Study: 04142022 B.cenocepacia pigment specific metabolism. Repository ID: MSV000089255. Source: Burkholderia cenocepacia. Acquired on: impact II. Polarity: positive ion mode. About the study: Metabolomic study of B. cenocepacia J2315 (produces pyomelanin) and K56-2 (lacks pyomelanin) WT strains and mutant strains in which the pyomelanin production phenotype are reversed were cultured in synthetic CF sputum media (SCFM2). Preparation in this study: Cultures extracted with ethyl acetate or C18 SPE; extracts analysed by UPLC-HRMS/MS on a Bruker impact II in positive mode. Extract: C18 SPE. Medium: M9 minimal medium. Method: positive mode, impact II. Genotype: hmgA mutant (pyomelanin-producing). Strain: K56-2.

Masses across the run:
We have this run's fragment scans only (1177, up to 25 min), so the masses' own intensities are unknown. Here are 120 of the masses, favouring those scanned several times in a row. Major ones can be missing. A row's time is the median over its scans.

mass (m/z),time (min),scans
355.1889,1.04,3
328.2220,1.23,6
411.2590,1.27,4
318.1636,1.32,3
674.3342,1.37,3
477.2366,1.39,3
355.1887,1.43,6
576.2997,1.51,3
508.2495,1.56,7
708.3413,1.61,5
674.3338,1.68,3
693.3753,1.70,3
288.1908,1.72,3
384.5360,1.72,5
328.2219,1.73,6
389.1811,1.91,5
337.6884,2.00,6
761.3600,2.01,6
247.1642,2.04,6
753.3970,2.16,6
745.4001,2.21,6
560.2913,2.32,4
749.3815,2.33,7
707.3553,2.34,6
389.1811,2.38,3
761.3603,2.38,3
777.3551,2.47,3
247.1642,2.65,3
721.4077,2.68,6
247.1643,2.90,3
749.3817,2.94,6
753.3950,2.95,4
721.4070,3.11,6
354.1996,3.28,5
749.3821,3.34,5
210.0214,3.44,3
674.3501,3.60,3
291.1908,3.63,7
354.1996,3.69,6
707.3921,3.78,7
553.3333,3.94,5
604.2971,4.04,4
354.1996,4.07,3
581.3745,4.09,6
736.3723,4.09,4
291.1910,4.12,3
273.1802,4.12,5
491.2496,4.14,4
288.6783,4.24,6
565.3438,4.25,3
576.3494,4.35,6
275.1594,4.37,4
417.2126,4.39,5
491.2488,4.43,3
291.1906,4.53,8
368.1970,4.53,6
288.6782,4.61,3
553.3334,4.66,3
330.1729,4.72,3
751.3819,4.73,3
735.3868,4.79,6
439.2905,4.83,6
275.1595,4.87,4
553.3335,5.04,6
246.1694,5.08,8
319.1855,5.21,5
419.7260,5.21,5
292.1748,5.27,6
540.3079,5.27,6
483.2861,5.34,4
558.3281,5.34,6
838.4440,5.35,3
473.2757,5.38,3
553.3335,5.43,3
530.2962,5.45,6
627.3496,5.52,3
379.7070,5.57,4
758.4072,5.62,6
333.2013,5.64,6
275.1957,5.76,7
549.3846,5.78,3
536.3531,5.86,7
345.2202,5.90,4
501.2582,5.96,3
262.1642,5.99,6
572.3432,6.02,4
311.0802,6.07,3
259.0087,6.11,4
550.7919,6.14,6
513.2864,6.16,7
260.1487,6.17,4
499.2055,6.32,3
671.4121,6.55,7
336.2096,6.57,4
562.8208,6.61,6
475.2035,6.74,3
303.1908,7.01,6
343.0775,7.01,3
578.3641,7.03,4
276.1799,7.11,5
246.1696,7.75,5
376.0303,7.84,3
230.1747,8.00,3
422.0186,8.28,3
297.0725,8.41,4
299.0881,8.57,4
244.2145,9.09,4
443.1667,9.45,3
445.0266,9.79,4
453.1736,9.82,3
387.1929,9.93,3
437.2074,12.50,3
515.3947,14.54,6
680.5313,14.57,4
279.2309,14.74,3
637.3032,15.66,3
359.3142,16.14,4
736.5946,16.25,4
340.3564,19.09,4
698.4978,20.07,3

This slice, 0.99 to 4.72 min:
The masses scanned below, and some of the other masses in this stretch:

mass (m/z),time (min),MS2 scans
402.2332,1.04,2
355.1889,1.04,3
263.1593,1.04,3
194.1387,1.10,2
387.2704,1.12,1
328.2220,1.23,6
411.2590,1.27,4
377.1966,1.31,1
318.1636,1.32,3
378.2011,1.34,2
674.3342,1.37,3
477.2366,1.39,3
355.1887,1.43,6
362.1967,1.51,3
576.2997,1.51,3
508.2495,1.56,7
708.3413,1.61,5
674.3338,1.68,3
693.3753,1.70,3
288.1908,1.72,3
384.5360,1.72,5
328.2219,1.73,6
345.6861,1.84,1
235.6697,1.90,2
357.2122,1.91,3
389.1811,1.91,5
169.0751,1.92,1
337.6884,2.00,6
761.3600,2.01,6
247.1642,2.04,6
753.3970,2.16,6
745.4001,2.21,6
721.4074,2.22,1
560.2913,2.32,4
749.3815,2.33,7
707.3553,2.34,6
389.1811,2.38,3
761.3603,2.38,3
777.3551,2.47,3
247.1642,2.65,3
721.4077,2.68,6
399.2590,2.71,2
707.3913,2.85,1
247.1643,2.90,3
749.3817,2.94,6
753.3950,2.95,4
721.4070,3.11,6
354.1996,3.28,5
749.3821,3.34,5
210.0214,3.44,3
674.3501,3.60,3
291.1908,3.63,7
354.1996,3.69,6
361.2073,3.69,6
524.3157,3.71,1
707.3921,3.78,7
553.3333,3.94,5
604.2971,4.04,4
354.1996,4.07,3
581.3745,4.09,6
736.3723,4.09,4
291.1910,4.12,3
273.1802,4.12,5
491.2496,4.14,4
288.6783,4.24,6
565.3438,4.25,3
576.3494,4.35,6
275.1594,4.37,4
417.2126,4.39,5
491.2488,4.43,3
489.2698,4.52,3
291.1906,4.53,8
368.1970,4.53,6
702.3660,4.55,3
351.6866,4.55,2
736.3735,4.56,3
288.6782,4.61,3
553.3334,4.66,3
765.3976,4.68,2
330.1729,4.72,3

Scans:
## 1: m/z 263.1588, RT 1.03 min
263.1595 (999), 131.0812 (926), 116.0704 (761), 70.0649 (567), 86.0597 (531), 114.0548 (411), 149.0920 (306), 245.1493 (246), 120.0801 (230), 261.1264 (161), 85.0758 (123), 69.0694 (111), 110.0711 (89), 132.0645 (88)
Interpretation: Likely formula C11H22N2O5 ([M+H]+, ion C11H23N2O5+). Likely class: Carboxylic acids and derivatives.
Annotated peaks:
- 69.0694 C5H9+
- 70.0649 C4H8N+
- 85.0758 C4H9N2+
- 86.0597 C4H8NO+
- 114.0548 C5H8NO2+
- 116.0704 C5H10NO2+
- 120.0801 C8H10N+
- 131.0812 C5H11N2O2+
- 132.0645 C5H10NO3+
- 149.0920 C5H13N2O3+
- 245.1493 C11H21N2O4+ (loss of H2O)
- 263.1595 C11H23N2O5+ precursor

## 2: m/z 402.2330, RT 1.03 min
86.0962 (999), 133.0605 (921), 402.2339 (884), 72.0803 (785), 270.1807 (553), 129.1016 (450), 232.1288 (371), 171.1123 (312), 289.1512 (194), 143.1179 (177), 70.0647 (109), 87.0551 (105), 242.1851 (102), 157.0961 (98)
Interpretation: Likely formula C17H31N5O6 ([M+H]+, ion C17H32N5O6+). Likely class: Polypeptides.
Candidates for C17H31N5O6 [M+H]+, with the chance of each:
- CCC(C)C(N)C(=O)NCC(=O)NC(C(=O)NC(CC(N)=O)C(=O)O)C(C)C (in silico): 10%
- CC(C)CC(N)C(=O)NCC(=O)NC(C(=O)NC(CC(N)=O)C(=O)O)C(C)C (in silico): 6%
- not listed: 84%
Annotated peaks:
- 70.0647 C4H8N+
- 72.0803 C4H10N+
- 86.0962 C5H12N+
- 87.0551 C3H7N2O+
- 129.1016 C6H13N2O+
- 133.0605 C4H9N2O3+
- 143.1179 C7H15N2O+
- 157.0961 C7H13N2O2+
- 171.1123 C8H15N2O2+
- 232.1288 C9H18N3O4+
- 242.1851 C12H24N3O2+
- 270.1807 C13H24N3O3+
- 289.1512 C11H21N4O5+
- 402.2339 C17H32N5O6+ precursor

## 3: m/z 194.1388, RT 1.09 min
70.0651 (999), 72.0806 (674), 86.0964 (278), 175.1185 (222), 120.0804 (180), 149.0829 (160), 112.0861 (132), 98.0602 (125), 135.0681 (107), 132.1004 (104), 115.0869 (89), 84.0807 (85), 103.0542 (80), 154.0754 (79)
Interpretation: Fragments with one fitting formula: 115.0869 C5H11N2O+, 112.0861 C5H10N3+, 86.0964 C5H12N+, 72.0806 C4H10N+. Commonly read as 86.0964 (leucine or isoleucine immonium), though other structures fit. Ranked ion formulas (unconfirmed): C8H20NO4+ 0.39; C9H16N5+ 0.19.

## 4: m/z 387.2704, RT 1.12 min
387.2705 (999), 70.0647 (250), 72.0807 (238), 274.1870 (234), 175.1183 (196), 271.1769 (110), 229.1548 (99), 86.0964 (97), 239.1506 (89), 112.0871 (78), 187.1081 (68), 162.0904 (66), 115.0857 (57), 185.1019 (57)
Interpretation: Likely formula C17H34N6O4 ([M+H]+, ion C17H35N6O4+). Likely class: Polypeptides.
Annotated peaks:
- 70.0647 C4H8N+
- 72.0807 C4H10N+
- 86.0964 C5H12N+
- 112.0871 C5H10N3+
- 115.0857 C5H11N2O+
- 162.0904 C10H12NO+
- 175.1183 C6H15N4O2+
- 187.1081 C8H15N2O3+
- 229.1548 C11H21N2O3+
- 239.1506 C11H19N4O2+
- 271.1769 C12H23N4O3+
- 274.1870 C11H24N5O3+
- 387.2705 C17H35N6O4+ precursor

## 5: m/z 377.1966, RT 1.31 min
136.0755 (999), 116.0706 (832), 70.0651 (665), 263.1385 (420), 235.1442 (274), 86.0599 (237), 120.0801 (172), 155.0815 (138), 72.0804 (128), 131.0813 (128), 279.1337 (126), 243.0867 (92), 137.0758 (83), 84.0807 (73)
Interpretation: Fragments with one fitting formula: 155.0815 C7H11N2O2+, 136.0755 C8H10NO+, 131.0813 C5H11N2O2+, 120.0801 C8H10N+, 116.0706 C5H10NO2+, 86.0599 C4H8NO+, 84.0807 C5H10N+, 72.0804 C4H10N+, 70.0651 C4H8N+. Commonly read as 136.0755 (tyrosine immonium), 120.0801 (phenylalanine immonium), 70.0651 (proline immonium), though other structures fit.

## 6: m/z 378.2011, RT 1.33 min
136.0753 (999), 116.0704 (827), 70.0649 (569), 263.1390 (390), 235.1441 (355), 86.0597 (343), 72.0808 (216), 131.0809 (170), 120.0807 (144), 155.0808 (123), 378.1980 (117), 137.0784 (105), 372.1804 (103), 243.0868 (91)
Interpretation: [M+H]+ of C19H27N3O5; a weak lead is Tyr-Val-Pro, CC(C)C(NC(=O)C(N)Cc1ccc(O)cc1)C(=O)N1CCCC1C(=O)O or something close to it. Likely class: Carboxylic acids and derivatives.
Candidates for C19H27N3O5 [M+H]+, with the chance of each:
- Tyr-Val-Pro, CC(C)C(NC(=O)C(N)Cc1ccc(O)cc1)C(=O)N1CCCC1C(=O)O: 41%
- Val-Tyr-Pro, CC(C)C(N)C(=O)NC(Cc1ccc(O)cc1)C(=O)N1CCCC1C(=O)O: 6%
- not listed: 53%
Annotated peaks:
- 70.0649 C4H8N+
- 72.0808 C4H10N+
- 86.0597 C4H8NO+
- 116.0704 C5H10NO2+
- 120.0807 C8H10N+
- 131.0809 C5H11N2O2+
- 136.0753 C8H10NO+
- 155.0808 C7H11N2O2+
- 235.1441 C13H19N2O2+
- 263.1390 C14H19N2O3+
- 378.1980 C19H28N3O5+ precursor

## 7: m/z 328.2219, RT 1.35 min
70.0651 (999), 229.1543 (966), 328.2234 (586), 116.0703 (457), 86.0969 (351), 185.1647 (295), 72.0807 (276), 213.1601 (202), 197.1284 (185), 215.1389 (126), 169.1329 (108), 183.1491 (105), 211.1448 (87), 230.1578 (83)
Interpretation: Likely formula C16H29N3O4 ([M+H]+, ion C16H30N3O4+). Likely class: Carboxylic acids and derivatives.
Candidates for C16H29N3O4 [M+H]+, with the chance of each:
- Diprotin B, CC(C)CC(NC(=O)C1CCCN1C(=O)C(N)C(C)C)C(=O)O: 18%
- CCC(C)C(NC(=O)C1CCCN1C(=O)C(N)C(C)C)C(=O)O: 13%
- not listed: 69%
Annotated peaks:
- 70.0651 C4H8N+
- 72.0807 C4H10N+
- 86.0969 C5H12N+
- 116.0703 C5H10NO2+
- 169.1329 C9H17N2O+
- 183.1491 C10H19N2O+
- 185.1647 C10H21N2O+
- 197.1284 C10H17N2O2+
- 211.1448 C11H19N2O2+
- 213.1601 C11H21N2O2+
- 215.1389 C10H19N2O3+
- 229.1543 C11H21N2O3+ (loss of C5H9NO)
- 328.2234 C16H30N3O4+ precursor

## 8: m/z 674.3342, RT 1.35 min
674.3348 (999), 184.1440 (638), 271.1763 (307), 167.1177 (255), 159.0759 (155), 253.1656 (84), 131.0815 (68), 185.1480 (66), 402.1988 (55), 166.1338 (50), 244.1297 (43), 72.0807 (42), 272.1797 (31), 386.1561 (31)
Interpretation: Ion formula probably C28H48N7O12+.
Annotated peaks:
- 72.0807 C4H10N+
- 131.0815 C5H11N2O2+
- 159.0759 C6H11N2O3+
- 166.1338 C9H16N3+
- 167.1177 C9H15N2O+
- 184.1440 C9H18N3O+
- 271.1763 C12H23N4O3+
- 386.1561 C16H24N3O8+
- 402.1988 C16H28N5O7+
- 674.3348 C28H48N7O12+ precursor

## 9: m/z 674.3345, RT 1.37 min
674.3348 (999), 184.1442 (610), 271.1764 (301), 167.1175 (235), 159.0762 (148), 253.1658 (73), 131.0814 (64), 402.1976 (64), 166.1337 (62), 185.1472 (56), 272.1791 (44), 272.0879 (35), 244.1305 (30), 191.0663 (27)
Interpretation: Ion formula probably C28H48N7O12+.
Annotated peaks:
- 131.0814 C5H11N2O2+
- 159.0762 C6H11N2O3+
- 166.1337 C9H16N3+
- 167.1175 C9H15N2O+
- 184.1442 C9H18N3O+
- 191.0663 C6H11N2O5+
- 244.1305 C11H14N7+
- 253.1658 C12H21N4O2+
- 271.1764 C12H23N4O3+
- 674.3348 C28H48N7O12+ precursor

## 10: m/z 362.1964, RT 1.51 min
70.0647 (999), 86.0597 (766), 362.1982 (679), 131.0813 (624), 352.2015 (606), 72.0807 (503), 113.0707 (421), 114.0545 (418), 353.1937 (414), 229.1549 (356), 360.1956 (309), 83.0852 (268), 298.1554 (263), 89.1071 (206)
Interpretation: Fragments with one fitting formula: 131.0813 C5H11N2O2+, 114.0545 C5H8NO2+, 113.0707 C5H9N2O+, 89.1071 C4H13N2+, 86.0597 C4H8NO+, 83.0852 C6H11+, 72.0807 C4H10N+, 70.0647 C4H8N+. Commonly read as 70.0647 (proline immonium), though other structures fit.

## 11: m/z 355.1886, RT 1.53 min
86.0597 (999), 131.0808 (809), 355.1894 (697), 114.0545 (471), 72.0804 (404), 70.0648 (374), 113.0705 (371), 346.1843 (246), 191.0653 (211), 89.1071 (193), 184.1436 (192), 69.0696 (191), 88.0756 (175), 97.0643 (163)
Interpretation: Fragments with one fitting formula: 131.0808 C5H11N2O2+, 114.0545 C5H8NO2+, 113.0705 C5H9N2O+, 89.1071 C4H13N2+, 88.0756 C4H10NO+, 86.0597 C4H8NO+, 72.0804 C4H10N+, 70.0648 C4H8N+, 69.0696 C5H9+. Commonly read as 70.0648 (proline immonium), though other structures fit.

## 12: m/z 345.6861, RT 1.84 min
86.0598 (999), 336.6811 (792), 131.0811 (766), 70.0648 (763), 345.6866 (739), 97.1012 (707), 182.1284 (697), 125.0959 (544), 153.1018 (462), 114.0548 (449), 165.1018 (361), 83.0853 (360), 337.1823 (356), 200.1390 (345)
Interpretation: Fragments with one fitting formula: 131.0811 C5H11N2O2+, 125.0959 C8H13O+, 114.0548 C5H8NO2+, 97.1012 C7H13+, 86.0598 C4H8NO+, 83.0853 C6H11+, 70.0648 C4H8N+. Commonly read as 70.0648 (proline immonium), though other structures fit.

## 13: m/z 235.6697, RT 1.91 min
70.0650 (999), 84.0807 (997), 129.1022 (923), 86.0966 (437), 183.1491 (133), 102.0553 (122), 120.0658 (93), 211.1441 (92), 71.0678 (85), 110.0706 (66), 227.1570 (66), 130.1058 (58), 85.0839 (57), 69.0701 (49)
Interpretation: No annotation.

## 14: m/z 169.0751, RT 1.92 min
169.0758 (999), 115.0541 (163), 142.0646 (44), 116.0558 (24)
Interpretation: Likely formula C11H8N2 ([M+H]+, ion C11H9N2+).
Candidates for C11H8N2 [M+H]+, with the chance of each:
- Norharman, c1ccc2c(c1)[nH]c1cnccc12: 18%
- 5-Carboline, c1ccc2c(c1)[nH]c1ccncc12: 3%
- not listed: 79%
Annotated peaks:
- 115.0541 C9H7+ (loss of C2H2N2)
- 142.0646 C10H8N+ (loss of HCN)
- 169.0758 C11H9N2+ precursor

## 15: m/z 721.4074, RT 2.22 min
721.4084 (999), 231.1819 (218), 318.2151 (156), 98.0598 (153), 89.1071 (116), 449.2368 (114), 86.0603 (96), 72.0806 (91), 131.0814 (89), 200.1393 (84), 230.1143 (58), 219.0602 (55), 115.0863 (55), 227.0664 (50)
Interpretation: Fragments with one fitting formula: 131.0814 C5H11N2O2+, 115.0863 C5H11N2O+, 89.1071 C4H13N2+, 86.0603 C4H8NO+, 72.0806 C4H10N+.

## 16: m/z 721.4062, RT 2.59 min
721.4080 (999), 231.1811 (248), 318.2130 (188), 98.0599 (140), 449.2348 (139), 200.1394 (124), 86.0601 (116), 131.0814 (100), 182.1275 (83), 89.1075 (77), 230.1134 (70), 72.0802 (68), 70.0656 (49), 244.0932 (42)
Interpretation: Fragments with one fitting formula: 131.0814 C5H11N2O2+, 98.0599 C5H8NO+, 89.1075 C4H13N2+, 86.0601 C4H8NO+, 72.0802 C4H10N+, 70.0656 C4H8N+. Commonly read as 70.0656 (proline immonium), though other structures fit.

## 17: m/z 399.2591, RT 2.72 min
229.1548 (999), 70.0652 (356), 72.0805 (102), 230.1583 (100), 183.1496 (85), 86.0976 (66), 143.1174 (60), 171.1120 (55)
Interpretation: [M+H]+ of C19H34N4O5; a weak lead is CCC(C)C(NC(=O)C1CCCN1C(=O)C(NC(=O)C(C)N)C(C)C)C(=O)O or something close to it.
Candidates for C19H34N4O5 [M+H]+, with the chance of each:
- CCC(C)C(NC(=O)C1CCCN1C(=O)C(NC(=O)C(C)N)C(C)C)C(=O)O: 21%
- CC(C)CC(NC(=O)C1CCCN1C(=O)C(NC(=O)C(C)N)C(C)C)C(=O)O (in silico): 3%
- not listed: 76%
Annotated peaks:
- 70.0652 C4H8N+
- 72.0805 C4H10N+
- 143.1174 C7H15N2O+
- 171.1120 C8H15N2O2+
- 183.1496 C10H19N2O+
- 229.1548 C11H21N2O3+

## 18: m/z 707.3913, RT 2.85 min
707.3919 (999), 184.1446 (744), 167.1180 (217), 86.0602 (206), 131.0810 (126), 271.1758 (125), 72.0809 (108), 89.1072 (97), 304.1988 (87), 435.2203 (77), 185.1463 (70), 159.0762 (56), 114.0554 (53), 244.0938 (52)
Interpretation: Fragments with one fitting formula: 167.1180 C9H15N2O+, 159.0762 C6H11N2O3+, 131.0810 C5H11N2O2+, 114.0554 C5H8NO2+, 89.1072 C4H13N2+, 86.0602 C4H8NO+, 72.0809 C4H10N+.

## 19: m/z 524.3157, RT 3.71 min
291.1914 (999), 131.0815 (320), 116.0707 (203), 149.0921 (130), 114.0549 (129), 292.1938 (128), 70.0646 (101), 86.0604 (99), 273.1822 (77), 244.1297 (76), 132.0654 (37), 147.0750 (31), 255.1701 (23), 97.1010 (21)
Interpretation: Fragments with one fitting formula: 149.0921 C5H13N2O3+, 131.0815 C5H11N2O2+, 116.0707 C5H10NO2+, 114.0549 C5H8NO2+, 86.0604 C4H8NO+, 70.0646 C4H8N+.

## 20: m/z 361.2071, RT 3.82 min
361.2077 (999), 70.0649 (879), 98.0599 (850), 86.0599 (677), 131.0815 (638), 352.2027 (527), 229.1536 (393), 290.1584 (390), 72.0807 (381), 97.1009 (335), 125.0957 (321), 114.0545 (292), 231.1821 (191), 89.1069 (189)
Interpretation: Ion formula probably C15H29N4O6+. The call may need more than this one scan.
Annotated peaks:
- 70.0649 C4H8N+
- 72.0807 C4H10N+
- 86.0599 C4H8NO+
- 89.1069 C4H13N2+
- 97.1009 C7H13+
- 98.0599 C5H8NO+
- 114.0545 C5H8NO2+
- 125.0957 C8H13O+
- 131.0815 C5H11N2O2+
- 229.1536 C11H21N2O3+
- 231.1821 C10H23N4O2+
- 361.2077 C15H29N4O6+ precursor

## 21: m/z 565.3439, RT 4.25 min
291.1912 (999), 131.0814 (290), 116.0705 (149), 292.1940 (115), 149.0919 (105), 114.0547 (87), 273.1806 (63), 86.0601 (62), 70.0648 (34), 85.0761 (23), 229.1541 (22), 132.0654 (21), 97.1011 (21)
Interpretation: Fragments with one fitting formula: 149.0919 C5H13N2O3+, 131.0814 C5H11N2O2+, 116.0705 C5H10NO2+, 114.0547 C5H8NO2+, 86.0601 C4H8NO+. Ranked ion formulas (unconfirmed): C28H50N2NaO8+ 0.30.

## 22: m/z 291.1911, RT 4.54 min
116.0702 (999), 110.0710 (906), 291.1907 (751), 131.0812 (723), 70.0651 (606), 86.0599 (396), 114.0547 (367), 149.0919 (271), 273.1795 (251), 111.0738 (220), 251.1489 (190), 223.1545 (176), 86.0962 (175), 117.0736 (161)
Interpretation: Ion formula probably C13H27N2O5+.
Annotated peaks:
- 70.0651 C4H8N+
- 86.0599 C4H8NO+
- 86.0962 C5H12N+
- 114.0547 C5H8NO2+
- 116.0702 C5H10NO2+
- 131.0812 C5H11N2O2+
- 149.0919 C5H13N2O3+
- 223.1545 C10H23O5+ (loss of C3H4N2)
- 273.1795 C13H25N2O4+ (loss of H2O)
- 291.1907 C13H27N2O5+ precursor

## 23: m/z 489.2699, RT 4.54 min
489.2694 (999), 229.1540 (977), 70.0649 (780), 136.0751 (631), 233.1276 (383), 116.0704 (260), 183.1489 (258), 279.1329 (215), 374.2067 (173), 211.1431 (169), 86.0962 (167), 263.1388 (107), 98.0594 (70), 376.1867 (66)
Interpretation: [M+H]+ of C25H36N4O6; a weak lead is CC(C)CC(N)C(=O)N1CCCC1C(=O)NC(Cc1ccc(O)cc1)C(=O)N1CCCC1C(=O)O or something close to it.
Candidates for C25H36N4O6 [M+H]+, with the chance of each:
- CC(C)CC(N)C(=O)N1CCCC1C(=O)NC(Cc1ccc(O)cc1)C(=O)N1CCCC1C(=O)O: 11%
- not listed: 89%
Annotated peaks:
- 70.0649 C4H8N+
- 86.0962 C5H12N+
- 98.0594 C5H8NO+
- 116.0704 C5H10NO2+
- 136.0751 C8H10NO+
- 183.1489 C10H19N2O+
- 211.1431 C11H19N2O2+
- 229.1540 C11H21N2O3+
- 233.1276 C13H17N2O2+
- 263.1388 C14H19N2O3+
- 279.1329 C14H19N2O4+
- 374.2067 C20H28N3O4+
- 376.1867 C19H26N3O5+
- 489.2694 C25H37N4O6+ precursor

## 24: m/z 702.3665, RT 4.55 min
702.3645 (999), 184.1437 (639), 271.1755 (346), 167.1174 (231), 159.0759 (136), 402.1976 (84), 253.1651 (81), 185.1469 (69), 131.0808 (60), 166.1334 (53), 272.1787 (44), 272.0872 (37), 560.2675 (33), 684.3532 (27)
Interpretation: Fragments with one fitting formula: 166.1334 C9H16N3+, 159.0759 C6H11N2O3+, 131.0808 C5H11N2O2+.

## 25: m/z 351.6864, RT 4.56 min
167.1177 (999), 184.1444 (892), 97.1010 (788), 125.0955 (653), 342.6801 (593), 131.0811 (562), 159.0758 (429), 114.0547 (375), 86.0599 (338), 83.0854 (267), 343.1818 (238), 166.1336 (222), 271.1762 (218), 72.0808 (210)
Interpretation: Fragments with one fitting formula: 131.0811 C5H11N2O2+, 114.0547 C5H8NO2+, 97.1010 C7H13+, 86.0599 C4H8NO+, 83.0854 C6H11+, 72.0808 C4H10N+.

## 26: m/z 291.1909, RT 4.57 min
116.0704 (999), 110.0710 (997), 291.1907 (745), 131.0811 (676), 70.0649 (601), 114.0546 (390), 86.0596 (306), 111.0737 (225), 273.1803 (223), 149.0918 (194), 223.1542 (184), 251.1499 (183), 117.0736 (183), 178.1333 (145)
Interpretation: Ion formula probably C13H27N2O5+.
Candidates for C13H26N2O5 [M+H]+, with the chance of each:
- CCCCCC(O)CC(=O)N(O)CCCC(N)C(=O)O (in silico): 15%
- not listed: 85%
Annotated peaks:
- 70.0649 C4H8N+
- 86.0596 C4H8NO+
- 114.0546 C5H8NO2+
- 116.0704 C5H10NO2+
- 131.0811 C5H11N2O2+
- 149.0918 C5H13N2O3+
- 223.1542 C10H23O5+ (loss of C3H4N2)
- 273.1803 C13H25N2O4+ (loss of H2O)
- 291.1907 C13H27N2O5+ precursor

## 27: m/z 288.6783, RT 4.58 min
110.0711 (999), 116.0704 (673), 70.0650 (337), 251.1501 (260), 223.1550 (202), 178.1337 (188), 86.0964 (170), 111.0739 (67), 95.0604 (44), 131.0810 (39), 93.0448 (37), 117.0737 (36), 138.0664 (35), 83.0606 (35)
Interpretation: Fragments with one fitting formula: 86.0964 C5H12N+, 70.0650 C4H8N+. Commonly read as 86.0964 (leucine or isoleucine immonium), 70.0650 (proline immonium), though other structures fit.

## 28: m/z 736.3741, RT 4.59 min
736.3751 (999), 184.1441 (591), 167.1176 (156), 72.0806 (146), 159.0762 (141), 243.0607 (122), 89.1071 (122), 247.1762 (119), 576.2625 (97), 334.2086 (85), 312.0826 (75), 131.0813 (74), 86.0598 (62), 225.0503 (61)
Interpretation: Fragments with one fitting formula: 159.0762 C6H11N2O3+, 131.0813 C5H11N2O2+, 89.1071 C4H13N2+, 86.0598 C4H8NO+, 72.0806 C4H10N+.

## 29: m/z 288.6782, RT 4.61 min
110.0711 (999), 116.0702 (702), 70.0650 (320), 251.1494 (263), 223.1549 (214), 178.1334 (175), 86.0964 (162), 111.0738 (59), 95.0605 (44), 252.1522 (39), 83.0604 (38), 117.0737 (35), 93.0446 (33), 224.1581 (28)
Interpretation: Fragments with one fitting formula: 86.0964 C5H12N+, 70.0650 C4H8N+. Commonly read as 86.0964 (leucine or isoleucine immonium), 70.0650 (proline immonium), though other structures fit.

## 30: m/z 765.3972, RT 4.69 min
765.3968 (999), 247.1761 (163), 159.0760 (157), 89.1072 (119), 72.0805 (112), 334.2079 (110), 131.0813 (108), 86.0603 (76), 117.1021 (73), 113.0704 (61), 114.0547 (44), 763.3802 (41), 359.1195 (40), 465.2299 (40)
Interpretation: Likely formula C31H56N8O14 ([M+H]+, ion C31H57N8O14+).
Annotated peaks:
- 72.0805 C4H10N+
- 86.0603 C4H8NO+
- 89.1072 C4H13N2+
- 113.0704 C5H9N2O+
- 114.0547 C5H8NO2+
- 117.1021 C5H13N2O+
- 131.0813 C5H11N2O2+
- 159.0760 C6H11N2O3+
- 247.1761 C10H23N4O3+
- 334.2079 C13H28N5O5+
- 765.3968 C31H57N8O14+ precursor

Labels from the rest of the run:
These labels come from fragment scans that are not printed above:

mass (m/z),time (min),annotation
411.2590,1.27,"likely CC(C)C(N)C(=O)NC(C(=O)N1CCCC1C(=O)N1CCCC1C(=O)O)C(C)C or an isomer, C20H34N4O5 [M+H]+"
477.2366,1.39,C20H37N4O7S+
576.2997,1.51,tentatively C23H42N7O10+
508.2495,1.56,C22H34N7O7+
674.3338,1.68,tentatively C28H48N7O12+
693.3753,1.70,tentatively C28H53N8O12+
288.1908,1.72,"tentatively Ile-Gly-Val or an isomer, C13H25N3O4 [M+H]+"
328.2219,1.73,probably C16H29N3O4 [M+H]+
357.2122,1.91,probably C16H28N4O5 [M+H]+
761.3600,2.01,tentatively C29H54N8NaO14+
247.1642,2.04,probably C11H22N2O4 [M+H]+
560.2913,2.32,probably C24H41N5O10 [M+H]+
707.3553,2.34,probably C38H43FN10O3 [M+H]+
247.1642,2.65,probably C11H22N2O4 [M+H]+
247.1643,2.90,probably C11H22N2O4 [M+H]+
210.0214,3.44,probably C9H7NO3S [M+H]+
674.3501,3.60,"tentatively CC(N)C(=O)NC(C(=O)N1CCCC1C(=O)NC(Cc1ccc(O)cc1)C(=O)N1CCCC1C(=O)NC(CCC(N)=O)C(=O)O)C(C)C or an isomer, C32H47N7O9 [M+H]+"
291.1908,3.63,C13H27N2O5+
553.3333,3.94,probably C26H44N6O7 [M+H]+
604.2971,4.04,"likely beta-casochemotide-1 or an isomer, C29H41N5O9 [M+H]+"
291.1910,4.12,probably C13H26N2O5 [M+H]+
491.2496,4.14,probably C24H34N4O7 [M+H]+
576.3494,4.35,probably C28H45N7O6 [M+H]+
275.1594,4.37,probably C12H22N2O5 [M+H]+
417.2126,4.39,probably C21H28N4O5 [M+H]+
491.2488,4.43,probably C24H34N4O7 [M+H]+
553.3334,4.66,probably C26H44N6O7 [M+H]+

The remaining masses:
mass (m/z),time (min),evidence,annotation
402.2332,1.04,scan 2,probably C17H31N5O6 [M+H]+
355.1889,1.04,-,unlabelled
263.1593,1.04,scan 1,probably C11H22N2O5 [M+H]+
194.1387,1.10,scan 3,unlabelled
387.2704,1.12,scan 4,probably C17H34N6O4 [M+H]+
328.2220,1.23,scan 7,probably C16H29N3O4 [M+H]+
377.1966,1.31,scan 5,unlabelled
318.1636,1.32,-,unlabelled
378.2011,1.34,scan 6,"tentatively Tyr-Val-Pro or an isomer, C19H27N3O5 [M+H]+"
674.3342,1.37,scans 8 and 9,tentatively C28H48N7O12+
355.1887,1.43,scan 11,unlabelled
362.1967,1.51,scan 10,unlabelled
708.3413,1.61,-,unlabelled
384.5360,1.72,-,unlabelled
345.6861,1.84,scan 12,unlabelled
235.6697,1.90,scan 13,unlabelled
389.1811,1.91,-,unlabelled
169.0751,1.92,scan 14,probably C11H8N2 [M+H]+
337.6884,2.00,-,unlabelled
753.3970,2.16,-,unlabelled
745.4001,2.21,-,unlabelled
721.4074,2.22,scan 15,unlabelled
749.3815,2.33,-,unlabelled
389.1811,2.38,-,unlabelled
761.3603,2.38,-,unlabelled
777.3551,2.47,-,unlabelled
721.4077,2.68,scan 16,unlabelled
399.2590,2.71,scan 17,"tentatively CCC(C)C(NC(=O)C1CCCN1C(=O)C(NC(=O)C(C)N)C(C)C)C(=O)O or an isomer, C19H34N4O5 [M+H]+"
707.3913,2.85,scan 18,unlabelled
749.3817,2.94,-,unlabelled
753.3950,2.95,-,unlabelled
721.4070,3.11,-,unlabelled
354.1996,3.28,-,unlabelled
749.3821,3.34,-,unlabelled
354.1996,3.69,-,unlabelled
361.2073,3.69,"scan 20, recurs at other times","tentatively C15H29N4O6+ (perhaps background, or a peak's tail)"
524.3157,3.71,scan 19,unlabelled
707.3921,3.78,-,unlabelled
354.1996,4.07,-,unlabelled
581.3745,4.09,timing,probably [2M+H]+ of the molecule that gives 291.1910 (C13H26N2O5)
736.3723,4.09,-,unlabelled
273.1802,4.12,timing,probably [M+H-H2O]+ of the molecule that gives 291.1910 (C13H26N2O5)
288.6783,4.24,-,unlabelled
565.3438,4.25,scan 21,unlabelled
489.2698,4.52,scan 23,"tentatively CC(C)CC(N)C(=O)N1CCCC1C(=O)NC(Cc1ccc(O)cc1)C(=O)N1CCCC1C(=O)O or an isomer, C25H36N4O6 [M+H]+"
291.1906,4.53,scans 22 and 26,tentatively C13H27N2O5+
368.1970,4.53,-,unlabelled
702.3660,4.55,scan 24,unlabelled
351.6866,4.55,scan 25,unlabelled
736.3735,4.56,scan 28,unlabelled
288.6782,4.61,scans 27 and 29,unlabelled
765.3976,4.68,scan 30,probably C31H56N8O14 [M+H]+
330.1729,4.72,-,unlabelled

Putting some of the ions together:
- At 4.12 min, 3 masses probably come from one molecule, C13H26N2O5: 291.1910 [M+H]+, 273.1802 [M+H-H2O]+ and 581.3745 [2M+H]+.